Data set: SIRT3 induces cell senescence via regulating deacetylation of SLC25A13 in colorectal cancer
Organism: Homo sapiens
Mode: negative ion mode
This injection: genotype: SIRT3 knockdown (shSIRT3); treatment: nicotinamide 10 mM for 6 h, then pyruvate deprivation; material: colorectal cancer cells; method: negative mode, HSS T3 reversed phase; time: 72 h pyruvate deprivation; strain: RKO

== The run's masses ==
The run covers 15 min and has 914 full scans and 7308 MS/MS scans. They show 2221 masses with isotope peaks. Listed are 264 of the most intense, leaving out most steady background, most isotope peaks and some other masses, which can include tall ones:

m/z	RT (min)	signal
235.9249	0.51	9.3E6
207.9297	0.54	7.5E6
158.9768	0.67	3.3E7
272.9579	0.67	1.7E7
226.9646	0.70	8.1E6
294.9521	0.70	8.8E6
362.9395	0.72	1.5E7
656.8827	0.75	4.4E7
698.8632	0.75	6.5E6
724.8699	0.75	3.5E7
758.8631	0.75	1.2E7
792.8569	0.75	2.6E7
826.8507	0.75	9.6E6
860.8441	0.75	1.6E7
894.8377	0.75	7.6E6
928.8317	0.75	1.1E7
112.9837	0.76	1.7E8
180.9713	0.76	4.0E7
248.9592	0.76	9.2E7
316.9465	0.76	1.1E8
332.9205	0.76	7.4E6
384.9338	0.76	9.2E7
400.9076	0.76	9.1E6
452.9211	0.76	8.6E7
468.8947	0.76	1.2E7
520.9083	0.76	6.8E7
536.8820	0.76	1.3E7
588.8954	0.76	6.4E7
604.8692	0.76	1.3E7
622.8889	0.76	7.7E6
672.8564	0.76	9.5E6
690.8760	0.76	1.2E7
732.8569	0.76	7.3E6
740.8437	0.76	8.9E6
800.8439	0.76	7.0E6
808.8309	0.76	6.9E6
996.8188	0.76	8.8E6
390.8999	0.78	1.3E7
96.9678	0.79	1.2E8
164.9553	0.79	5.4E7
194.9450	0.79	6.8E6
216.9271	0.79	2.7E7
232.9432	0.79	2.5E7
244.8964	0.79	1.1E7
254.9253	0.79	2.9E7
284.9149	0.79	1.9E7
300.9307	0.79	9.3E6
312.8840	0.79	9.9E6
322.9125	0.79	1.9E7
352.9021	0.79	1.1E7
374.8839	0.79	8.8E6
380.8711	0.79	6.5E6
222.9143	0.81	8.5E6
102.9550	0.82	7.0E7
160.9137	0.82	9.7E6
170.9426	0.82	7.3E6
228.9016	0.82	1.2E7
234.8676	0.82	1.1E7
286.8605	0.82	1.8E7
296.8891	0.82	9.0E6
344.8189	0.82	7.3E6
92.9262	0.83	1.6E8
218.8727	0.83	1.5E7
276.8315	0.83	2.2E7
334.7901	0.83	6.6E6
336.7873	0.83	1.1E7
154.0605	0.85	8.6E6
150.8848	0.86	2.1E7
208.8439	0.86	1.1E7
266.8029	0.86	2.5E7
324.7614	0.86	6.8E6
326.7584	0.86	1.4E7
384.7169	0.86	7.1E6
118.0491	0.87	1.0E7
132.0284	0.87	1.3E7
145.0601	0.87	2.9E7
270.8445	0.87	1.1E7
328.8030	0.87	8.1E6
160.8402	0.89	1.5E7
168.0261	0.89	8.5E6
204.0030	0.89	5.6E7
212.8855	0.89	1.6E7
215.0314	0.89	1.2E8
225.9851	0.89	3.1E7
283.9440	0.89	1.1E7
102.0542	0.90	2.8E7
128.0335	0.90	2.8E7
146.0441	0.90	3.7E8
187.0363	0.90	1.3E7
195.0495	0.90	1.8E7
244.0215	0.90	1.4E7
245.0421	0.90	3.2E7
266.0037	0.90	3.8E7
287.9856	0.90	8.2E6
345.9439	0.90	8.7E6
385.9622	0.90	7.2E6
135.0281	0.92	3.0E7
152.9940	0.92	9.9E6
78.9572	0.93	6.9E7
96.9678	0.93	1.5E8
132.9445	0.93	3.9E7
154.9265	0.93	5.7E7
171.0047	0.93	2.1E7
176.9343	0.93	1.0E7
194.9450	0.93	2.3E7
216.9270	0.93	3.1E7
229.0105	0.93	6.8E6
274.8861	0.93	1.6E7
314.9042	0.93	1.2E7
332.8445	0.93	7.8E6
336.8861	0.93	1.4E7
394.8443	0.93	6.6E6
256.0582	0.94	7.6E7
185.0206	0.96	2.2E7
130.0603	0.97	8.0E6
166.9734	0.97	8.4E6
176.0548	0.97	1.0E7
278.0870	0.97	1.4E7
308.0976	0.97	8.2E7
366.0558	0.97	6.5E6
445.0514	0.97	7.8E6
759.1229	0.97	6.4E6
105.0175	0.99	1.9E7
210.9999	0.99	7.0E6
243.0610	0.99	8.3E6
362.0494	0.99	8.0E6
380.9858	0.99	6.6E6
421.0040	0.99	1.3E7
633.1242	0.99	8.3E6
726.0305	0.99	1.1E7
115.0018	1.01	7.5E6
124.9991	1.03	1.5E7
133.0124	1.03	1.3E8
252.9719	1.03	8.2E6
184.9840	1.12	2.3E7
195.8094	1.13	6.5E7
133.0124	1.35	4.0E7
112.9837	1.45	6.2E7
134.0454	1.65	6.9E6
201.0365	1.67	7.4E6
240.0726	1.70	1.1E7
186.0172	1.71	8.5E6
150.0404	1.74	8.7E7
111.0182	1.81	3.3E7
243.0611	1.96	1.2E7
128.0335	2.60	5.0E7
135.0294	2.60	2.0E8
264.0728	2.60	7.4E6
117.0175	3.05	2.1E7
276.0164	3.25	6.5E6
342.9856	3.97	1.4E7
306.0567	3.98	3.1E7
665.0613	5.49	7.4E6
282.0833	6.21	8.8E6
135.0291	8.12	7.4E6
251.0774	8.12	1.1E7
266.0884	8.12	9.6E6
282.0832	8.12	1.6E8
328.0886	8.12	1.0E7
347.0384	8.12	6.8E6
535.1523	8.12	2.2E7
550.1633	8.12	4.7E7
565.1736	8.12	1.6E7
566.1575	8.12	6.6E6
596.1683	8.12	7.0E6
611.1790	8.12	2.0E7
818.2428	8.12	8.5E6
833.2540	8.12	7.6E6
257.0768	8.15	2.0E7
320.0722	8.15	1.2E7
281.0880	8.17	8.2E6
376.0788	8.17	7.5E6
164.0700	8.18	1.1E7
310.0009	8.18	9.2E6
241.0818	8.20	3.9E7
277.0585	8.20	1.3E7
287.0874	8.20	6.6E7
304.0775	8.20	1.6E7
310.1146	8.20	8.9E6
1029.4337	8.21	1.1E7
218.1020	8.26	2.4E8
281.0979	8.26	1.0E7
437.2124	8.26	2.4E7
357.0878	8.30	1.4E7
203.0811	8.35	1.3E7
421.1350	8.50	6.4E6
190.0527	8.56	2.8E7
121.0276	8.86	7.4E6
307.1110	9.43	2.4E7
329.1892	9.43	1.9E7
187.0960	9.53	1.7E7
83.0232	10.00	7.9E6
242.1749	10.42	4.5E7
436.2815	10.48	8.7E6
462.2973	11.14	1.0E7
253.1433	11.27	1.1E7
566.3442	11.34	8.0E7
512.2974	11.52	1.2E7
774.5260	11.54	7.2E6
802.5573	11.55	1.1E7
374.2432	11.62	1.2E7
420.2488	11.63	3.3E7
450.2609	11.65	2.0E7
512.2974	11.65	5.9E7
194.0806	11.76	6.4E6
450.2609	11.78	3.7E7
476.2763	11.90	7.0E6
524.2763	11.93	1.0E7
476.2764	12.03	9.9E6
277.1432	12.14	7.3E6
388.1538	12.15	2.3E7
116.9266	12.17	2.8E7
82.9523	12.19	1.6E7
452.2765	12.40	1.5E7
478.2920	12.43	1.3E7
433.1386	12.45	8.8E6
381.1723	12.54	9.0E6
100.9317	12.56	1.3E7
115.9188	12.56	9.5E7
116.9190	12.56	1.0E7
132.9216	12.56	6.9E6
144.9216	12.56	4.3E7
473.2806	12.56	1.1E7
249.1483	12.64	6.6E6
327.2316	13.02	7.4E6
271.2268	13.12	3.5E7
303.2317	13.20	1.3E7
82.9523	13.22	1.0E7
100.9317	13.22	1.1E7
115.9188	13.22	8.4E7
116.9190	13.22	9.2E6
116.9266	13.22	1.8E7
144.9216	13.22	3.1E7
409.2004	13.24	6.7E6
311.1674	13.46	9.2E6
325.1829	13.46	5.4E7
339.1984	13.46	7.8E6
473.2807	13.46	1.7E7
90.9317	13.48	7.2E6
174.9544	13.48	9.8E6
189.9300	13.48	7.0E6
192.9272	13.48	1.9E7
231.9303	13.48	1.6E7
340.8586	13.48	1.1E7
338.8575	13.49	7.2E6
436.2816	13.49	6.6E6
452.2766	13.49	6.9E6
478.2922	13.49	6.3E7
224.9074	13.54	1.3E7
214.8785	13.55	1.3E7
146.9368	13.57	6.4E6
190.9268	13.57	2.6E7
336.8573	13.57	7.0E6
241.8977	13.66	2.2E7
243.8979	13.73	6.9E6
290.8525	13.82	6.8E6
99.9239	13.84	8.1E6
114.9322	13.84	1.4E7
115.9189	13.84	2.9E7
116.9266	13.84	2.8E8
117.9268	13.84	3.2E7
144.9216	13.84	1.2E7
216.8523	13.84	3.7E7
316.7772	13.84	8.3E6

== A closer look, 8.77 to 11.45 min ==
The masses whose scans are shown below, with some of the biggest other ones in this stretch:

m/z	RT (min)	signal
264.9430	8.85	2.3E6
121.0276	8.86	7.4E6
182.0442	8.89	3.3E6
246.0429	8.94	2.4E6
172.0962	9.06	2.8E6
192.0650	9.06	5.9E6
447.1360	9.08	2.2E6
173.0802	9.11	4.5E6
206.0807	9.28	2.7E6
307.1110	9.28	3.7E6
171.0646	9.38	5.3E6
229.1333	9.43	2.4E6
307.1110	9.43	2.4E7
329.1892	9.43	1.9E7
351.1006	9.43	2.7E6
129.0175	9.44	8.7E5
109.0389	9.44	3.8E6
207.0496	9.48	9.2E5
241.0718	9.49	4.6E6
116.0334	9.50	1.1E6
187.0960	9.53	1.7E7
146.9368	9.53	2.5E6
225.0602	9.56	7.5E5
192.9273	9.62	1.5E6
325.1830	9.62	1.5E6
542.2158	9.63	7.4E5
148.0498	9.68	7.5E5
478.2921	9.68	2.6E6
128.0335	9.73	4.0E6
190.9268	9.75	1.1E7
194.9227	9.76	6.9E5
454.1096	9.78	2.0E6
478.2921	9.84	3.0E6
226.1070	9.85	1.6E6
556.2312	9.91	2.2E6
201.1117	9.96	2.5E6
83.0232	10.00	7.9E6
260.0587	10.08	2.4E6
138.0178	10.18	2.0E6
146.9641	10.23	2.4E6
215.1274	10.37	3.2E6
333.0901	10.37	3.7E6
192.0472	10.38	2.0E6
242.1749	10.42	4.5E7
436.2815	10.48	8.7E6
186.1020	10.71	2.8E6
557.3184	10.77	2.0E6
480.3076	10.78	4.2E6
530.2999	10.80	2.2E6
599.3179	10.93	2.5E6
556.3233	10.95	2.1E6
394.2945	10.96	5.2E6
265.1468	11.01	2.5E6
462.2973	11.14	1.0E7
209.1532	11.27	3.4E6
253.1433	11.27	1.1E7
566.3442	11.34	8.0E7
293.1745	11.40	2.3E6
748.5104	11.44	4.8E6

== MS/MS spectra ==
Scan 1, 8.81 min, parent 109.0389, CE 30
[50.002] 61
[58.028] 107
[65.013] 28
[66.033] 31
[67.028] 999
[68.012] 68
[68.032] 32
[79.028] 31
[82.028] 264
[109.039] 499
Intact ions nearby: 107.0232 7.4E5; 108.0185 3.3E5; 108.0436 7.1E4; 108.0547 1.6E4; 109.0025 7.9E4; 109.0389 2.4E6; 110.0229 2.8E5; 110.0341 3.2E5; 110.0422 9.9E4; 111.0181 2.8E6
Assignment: Mass differences fit HCN to 82.028, C2H2O to 67.028.

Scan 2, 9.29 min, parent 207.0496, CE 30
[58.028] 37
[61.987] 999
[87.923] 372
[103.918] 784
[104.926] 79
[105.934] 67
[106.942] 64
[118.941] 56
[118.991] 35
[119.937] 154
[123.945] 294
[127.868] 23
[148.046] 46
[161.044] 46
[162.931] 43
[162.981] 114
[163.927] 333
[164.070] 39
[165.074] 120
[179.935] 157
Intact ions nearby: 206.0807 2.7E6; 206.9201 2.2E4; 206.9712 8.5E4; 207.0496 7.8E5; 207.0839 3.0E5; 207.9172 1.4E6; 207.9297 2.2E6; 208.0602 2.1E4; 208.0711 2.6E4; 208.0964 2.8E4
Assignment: Likely inorganic or metal-containing ion.

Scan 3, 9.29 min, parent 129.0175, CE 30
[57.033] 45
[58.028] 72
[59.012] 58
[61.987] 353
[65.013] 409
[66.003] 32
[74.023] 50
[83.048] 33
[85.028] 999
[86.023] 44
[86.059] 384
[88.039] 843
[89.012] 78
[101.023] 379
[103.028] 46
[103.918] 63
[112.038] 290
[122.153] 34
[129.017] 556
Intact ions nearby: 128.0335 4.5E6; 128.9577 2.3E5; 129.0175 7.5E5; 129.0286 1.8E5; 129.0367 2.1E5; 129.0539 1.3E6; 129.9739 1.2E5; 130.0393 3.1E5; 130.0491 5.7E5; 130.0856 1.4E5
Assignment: Mass differences fit CO to 101.023, CO2 to 85.028. The spectrum may be mixed.

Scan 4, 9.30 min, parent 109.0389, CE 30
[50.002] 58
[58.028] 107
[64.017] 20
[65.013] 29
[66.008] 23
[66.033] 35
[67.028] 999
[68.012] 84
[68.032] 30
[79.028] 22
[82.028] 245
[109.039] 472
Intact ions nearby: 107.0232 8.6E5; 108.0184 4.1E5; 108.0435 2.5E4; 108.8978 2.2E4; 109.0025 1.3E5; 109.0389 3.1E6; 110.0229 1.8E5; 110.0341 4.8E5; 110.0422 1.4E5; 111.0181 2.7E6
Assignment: Mass differences fit HCN to 82.028, C2H2O to 67.028.

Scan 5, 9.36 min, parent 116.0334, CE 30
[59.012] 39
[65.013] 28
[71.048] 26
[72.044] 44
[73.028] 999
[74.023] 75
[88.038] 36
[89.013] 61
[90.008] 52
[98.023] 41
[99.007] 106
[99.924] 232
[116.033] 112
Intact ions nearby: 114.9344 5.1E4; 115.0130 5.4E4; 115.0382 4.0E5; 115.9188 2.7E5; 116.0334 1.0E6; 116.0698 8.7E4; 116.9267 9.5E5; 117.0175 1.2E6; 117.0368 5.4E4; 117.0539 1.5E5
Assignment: Mass differences fit NH3 to 99.007, HNCO to 73.028.

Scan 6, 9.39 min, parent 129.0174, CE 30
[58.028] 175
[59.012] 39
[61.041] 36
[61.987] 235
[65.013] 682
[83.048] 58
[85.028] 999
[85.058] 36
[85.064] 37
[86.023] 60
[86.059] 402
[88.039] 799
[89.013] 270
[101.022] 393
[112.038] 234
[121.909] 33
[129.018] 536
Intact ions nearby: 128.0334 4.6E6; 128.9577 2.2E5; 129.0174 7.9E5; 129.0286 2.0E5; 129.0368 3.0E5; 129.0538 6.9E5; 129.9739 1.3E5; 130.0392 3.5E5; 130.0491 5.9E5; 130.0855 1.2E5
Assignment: Mass differences fit CO to 101.022, CO2 to 85.028. The spectrum may be mixed.

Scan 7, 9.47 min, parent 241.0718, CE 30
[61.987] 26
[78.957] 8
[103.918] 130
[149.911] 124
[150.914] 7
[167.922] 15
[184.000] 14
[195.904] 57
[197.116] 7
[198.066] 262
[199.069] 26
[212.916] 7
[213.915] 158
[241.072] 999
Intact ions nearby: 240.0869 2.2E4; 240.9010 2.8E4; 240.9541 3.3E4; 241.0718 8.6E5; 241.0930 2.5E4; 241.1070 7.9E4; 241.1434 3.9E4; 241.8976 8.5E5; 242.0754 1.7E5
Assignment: Tentatively lumichrome, Cc1cc2nc3[nH]c(=O)[nH]c(=O)c3nc2cc1C (C12H10N4O2, [M-H]-).

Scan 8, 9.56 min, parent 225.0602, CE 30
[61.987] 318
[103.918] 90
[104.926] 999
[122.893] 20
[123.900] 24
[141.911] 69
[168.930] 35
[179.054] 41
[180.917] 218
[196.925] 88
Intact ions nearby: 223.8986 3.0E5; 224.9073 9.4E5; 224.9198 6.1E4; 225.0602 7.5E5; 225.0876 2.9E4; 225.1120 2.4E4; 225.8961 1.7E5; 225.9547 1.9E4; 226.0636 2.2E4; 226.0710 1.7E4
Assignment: Likely inorganic or metal-containing ion. A better scan would help confirm this. The spectrum may be mixed.

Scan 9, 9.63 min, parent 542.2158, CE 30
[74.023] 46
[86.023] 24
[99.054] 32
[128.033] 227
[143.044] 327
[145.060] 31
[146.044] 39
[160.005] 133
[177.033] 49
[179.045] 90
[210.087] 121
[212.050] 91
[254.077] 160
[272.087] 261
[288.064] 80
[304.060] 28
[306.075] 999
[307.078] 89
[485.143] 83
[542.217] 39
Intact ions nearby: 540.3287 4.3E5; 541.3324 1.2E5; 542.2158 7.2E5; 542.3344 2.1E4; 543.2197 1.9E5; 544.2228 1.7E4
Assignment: Tentative composition C24H36N3O9S-. Likely class: Carboxylic acids and derivatives.
Peak formulas, by exact mass:
- 143.044 C5H7N2O3-
- 160.005 C5H6NO3S-
- 179.045 C8H7N2O3-
- 210.087 C9H12N3O3-
- 254.077 C10H12N3O5-
- 272.087 C10H14N3O6-
- 306.075 C10H16N3O6S-
- 542.217 C24H36N3O9S- precursor

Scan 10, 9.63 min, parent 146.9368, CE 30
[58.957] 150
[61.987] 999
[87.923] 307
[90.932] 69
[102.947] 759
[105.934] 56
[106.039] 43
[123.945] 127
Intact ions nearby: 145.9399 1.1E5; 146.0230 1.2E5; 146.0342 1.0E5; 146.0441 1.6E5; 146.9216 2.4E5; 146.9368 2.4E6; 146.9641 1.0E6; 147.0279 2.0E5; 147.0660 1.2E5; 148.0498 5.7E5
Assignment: Likely inorganic or metal-containing ion.

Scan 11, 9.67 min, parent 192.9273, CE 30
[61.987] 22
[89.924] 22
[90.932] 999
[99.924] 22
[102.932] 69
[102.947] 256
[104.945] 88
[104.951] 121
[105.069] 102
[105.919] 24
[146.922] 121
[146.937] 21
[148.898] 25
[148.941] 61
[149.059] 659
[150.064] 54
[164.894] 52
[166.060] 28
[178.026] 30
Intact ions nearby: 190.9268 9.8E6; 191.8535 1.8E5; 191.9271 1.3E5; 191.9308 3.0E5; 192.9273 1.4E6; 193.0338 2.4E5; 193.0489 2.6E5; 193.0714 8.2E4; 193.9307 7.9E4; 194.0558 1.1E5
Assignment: Likely inorganic or metal-containing ion.

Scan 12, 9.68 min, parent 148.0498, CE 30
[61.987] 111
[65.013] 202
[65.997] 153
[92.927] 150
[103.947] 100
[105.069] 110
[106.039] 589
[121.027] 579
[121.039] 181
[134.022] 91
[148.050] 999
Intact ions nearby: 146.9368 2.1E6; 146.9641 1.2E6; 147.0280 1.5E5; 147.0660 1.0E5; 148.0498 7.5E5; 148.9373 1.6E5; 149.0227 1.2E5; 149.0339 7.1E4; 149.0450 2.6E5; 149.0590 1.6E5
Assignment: Mass differences fit HCN to 121.039, C2H2O to 106.039.

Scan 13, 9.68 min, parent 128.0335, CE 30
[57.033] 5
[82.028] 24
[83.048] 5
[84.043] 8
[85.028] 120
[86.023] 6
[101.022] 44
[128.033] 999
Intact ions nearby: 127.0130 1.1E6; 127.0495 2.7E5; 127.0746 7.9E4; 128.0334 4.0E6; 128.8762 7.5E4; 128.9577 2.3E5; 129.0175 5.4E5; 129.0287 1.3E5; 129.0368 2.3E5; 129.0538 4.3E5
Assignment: Mass differences fit HCN to 101.022, HNCO to 85.028, CH2O2 to 82.028.

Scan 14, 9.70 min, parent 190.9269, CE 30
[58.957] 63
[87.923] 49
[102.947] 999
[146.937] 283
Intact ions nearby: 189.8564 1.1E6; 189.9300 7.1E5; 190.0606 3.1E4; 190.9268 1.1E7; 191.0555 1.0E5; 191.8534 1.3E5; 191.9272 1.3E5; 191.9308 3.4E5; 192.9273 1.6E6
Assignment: Likely inorganic or metal-containing ion.

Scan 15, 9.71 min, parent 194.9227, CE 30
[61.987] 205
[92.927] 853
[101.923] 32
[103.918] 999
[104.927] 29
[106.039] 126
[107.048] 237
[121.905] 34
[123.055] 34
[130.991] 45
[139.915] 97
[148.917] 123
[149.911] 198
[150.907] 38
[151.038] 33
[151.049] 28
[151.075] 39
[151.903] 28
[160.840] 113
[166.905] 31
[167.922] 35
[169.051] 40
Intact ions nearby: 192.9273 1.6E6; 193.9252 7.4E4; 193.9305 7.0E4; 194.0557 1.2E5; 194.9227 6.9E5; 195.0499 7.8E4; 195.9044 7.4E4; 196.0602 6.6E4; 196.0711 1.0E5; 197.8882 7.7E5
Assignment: Likely inorganic or metal-containing ion.

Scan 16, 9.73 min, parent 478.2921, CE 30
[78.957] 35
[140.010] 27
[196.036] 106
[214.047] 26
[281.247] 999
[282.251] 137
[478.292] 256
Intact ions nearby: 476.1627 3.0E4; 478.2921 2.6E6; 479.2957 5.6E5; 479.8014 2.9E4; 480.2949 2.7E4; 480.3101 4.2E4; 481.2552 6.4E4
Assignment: Level 3: LPE 18:1 | C23H46NO7P | [M-H]-.
Peak formulas, by exact mass:
- 196.036 C5H11NO5P-
- 281.247 C18H33O2-
- 478.292 C23H45NO7P- precursor

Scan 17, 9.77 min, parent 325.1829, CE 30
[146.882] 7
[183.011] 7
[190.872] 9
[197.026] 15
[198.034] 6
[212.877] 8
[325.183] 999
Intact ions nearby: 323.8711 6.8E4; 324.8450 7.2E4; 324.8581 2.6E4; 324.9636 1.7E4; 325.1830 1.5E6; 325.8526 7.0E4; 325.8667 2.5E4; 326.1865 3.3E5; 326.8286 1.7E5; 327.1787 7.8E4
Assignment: C18H29O3S-; most likely C18H30O3S as [M-H]-. No structure assigned. Likely class: Benzene and substituted derivatives.
Peak formulas, by exact mass:
- 183.011 C8H7O3S-
- 197.026 C9H9O3S-
- 198.034 C9H10O3S-•
- 325.183 C18H29O3S- precursor
Structure candidates for C18H30O3S [M-H]-, most likely first:
- 4-dodecan-3-ylbenzenesulfonic acid, CCCCCCCCCC(CC)c1ccc(S(=O)(=O)O)cc1: 0.17
- 4-(2-methylundecan-2-yl)benzenesulfonic acid, CCCCCCCCCC(C)(C)c1ccc(S(=O)(=O)O)cc1: 0.07
- 4-(2,4,4,6,6-pentamethylheptan-2-yl)benzenesulfonic acid, CC(C)(C)CC(C)(C)CC(C)(C)c1ccc(S(=O)(=O)O)cc1: 0.05
- none of these: 0.71

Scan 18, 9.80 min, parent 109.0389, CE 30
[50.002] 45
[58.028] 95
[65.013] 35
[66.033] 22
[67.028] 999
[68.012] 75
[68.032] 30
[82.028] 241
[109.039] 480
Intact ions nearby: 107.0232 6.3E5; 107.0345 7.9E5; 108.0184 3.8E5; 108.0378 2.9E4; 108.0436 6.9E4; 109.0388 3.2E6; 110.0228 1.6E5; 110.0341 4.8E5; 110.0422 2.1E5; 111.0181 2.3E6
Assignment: Mass differences fit HCN to 82.028, C2H2O to 67.028.

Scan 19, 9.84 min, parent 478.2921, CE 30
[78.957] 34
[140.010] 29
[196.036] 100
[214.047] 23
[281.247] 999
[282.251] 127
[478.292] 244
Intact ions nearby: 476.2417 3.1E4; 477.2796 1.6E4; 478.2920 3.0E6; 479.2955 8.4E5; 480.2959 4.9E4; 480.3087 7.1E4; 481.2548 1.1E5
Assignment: Fragments are those of a lysophosphatidylethanolamine. Mass fits LPE 18:1, C23H46NO7P, as [M-H]-. Double-bond position and branching are not determined.
Peak formulas, by exact mass:
- 196.036 C5H11NO5P-
- 281.247 C18H33O2-
- 478.292 C23H45NO7P- precursor

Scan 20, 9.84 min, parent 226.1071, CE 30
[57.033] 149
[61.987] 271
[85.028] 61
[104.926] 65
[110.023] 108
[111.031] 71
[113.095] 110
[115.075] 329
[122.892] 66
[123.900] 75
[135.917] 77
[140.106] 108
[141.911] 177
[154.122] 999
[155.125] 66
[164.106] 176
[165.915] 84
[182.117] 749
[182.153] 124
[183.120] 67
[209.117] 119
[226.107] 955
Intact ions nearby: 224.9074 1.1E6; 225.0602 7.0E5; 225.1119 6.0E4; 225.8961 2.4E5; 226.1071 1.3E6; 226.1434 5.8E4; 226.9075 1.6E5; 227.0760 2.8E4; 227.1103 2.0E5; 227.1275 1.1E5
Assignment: Mass differences fit CO2 to 182.117, C3H2O3 to 140.106.

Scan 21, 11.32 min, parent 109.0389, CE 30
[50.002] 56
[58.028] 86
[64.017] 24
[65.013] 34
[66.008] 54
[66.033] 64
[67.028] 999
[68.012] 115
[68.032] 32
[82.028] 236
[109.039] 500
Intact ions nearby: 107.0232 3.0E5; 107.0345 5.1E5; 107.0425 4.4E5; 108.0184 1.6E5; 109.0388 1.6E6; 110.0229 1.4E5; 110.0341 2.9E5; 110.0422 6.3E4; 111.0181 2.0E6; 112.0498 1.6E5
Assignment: Mass differences fit HCN to 82.028, C2H2O to 67.028.

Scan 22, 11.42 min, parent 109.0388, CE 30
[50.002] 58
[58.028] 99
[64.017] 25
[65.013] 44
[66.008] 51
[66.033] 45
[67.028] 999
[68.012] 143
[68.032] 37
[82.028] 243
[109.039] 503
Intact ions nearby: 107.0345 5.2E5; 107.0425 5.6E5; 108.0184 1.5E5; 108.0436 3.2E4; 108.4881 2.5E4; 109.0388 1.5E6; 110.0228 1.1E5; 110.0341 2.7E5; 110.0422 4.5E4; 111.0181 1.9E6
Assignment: Mass differences fit HCN to 82.028, C2H2O to 67.028.

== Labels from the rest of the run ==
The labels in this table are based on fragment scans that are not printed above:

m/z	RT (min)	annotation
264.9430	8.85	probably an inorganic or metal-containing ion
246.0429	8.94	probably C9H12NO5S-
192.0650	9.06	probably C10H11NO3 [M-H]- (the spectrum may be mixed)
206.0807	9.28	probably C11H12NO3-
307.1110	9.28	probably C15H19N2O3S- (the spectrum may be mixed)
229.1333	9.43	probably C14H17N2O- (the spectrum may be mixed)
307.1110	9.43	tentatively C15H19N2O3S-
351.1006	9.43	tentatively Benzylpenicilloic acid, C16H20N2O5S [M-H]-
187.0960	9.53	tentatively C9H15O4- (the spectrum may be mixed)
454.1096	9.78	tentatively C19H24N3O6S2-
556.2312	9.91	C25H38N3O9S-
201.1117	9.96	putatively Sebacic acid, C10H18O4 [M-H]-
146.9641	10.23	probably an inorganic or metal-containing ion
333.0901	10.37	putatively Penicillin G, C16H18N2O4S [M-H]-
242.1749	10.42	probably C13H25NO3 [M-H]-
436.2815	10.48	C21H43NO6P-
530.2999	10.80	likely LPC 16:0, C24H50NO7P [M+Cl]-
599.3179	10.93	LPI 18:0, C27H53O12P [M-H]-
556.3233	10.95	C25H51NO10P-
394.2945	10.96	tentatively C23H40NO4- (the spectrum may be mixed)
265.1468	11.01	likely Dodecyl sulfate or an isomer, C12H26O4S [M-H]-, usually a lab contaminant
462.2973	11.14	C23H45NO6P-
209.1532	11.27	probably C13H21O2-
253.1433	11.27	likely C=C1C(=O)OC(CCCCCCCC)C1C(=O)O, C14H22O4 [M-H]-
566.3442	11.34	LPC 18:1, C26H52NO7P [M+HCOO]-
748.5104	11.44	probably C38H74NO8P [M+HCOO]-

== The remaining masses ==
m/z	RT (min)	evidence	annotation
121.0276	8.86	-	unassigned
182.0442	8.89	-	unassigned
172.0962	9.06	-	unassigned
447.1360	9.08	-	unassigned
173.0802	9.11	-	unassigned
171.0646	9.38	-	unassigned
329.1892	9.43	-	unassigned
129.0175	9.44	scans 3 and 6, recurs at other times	unassigned (perhaps background, or a peak's tail)
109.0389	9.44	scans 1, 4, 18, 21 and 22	unassigned
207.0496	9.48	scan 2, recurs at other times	probably an inorganic or metal-containing ion (perhaps background, or a peak's tail)
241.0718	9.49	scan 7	tentatively lumichrome, C12H10N4O2 [M-H]-
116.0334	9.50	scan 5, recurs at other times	unassigned (perhaps background, or a peak's tail)
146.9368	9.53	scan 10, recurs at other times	probably an inorganic or metal-containing ion (perhaps background, or a peak's tail)
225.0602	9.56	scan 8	probably an inorganic or metal-containing ion
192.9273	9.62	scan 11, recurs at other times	probably an inorganic or metal-containing ion (perhaps background, or a peak's tail)
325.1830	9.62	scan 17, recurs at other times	probably C18H30O3S [M-H]- (perhaps background, or a peak's tail)
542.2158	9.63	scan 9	tentatively C24H36N3O9S-
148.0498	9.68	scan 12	unassigned
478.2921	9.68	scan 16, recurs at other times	LPE 18:1, C23H46NO7P [M-H]- (perhaps background, or a peak's tail)
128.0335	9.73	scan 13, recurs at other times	unassigned (perhaps background, or a peak's tail)
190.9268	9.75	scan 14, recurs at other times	probably an inorganic or metal-containing ion (perhaps background, or a peak's tail)
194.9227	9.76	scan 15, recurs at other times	probably an inorganic or metal-containing ion (perhaps background, or a peak's tail)
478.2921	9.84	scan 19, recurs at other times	LPE 18:1, C23H46NO7P [M-H]- (perhaps background, or a peak's tail)
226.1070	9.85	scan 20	unassigned
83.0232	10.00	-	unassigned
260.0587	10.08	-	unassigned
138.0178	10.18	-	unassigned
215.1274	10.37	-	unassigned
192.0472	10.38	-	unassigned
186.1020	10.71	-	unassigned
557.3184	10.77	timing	probably [M+NO3]- of the molecule that gives 530.2999 (likely LPC 16:0)
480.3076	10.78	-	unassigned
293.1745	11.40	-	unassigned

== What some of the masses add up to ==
- At 10.80 min, 2 masses probably come from one molecule, likely LPC 16:0 (C24H50NO7P): 530.2999 [M+Cl]- and 557.3184 [M+NO3]-.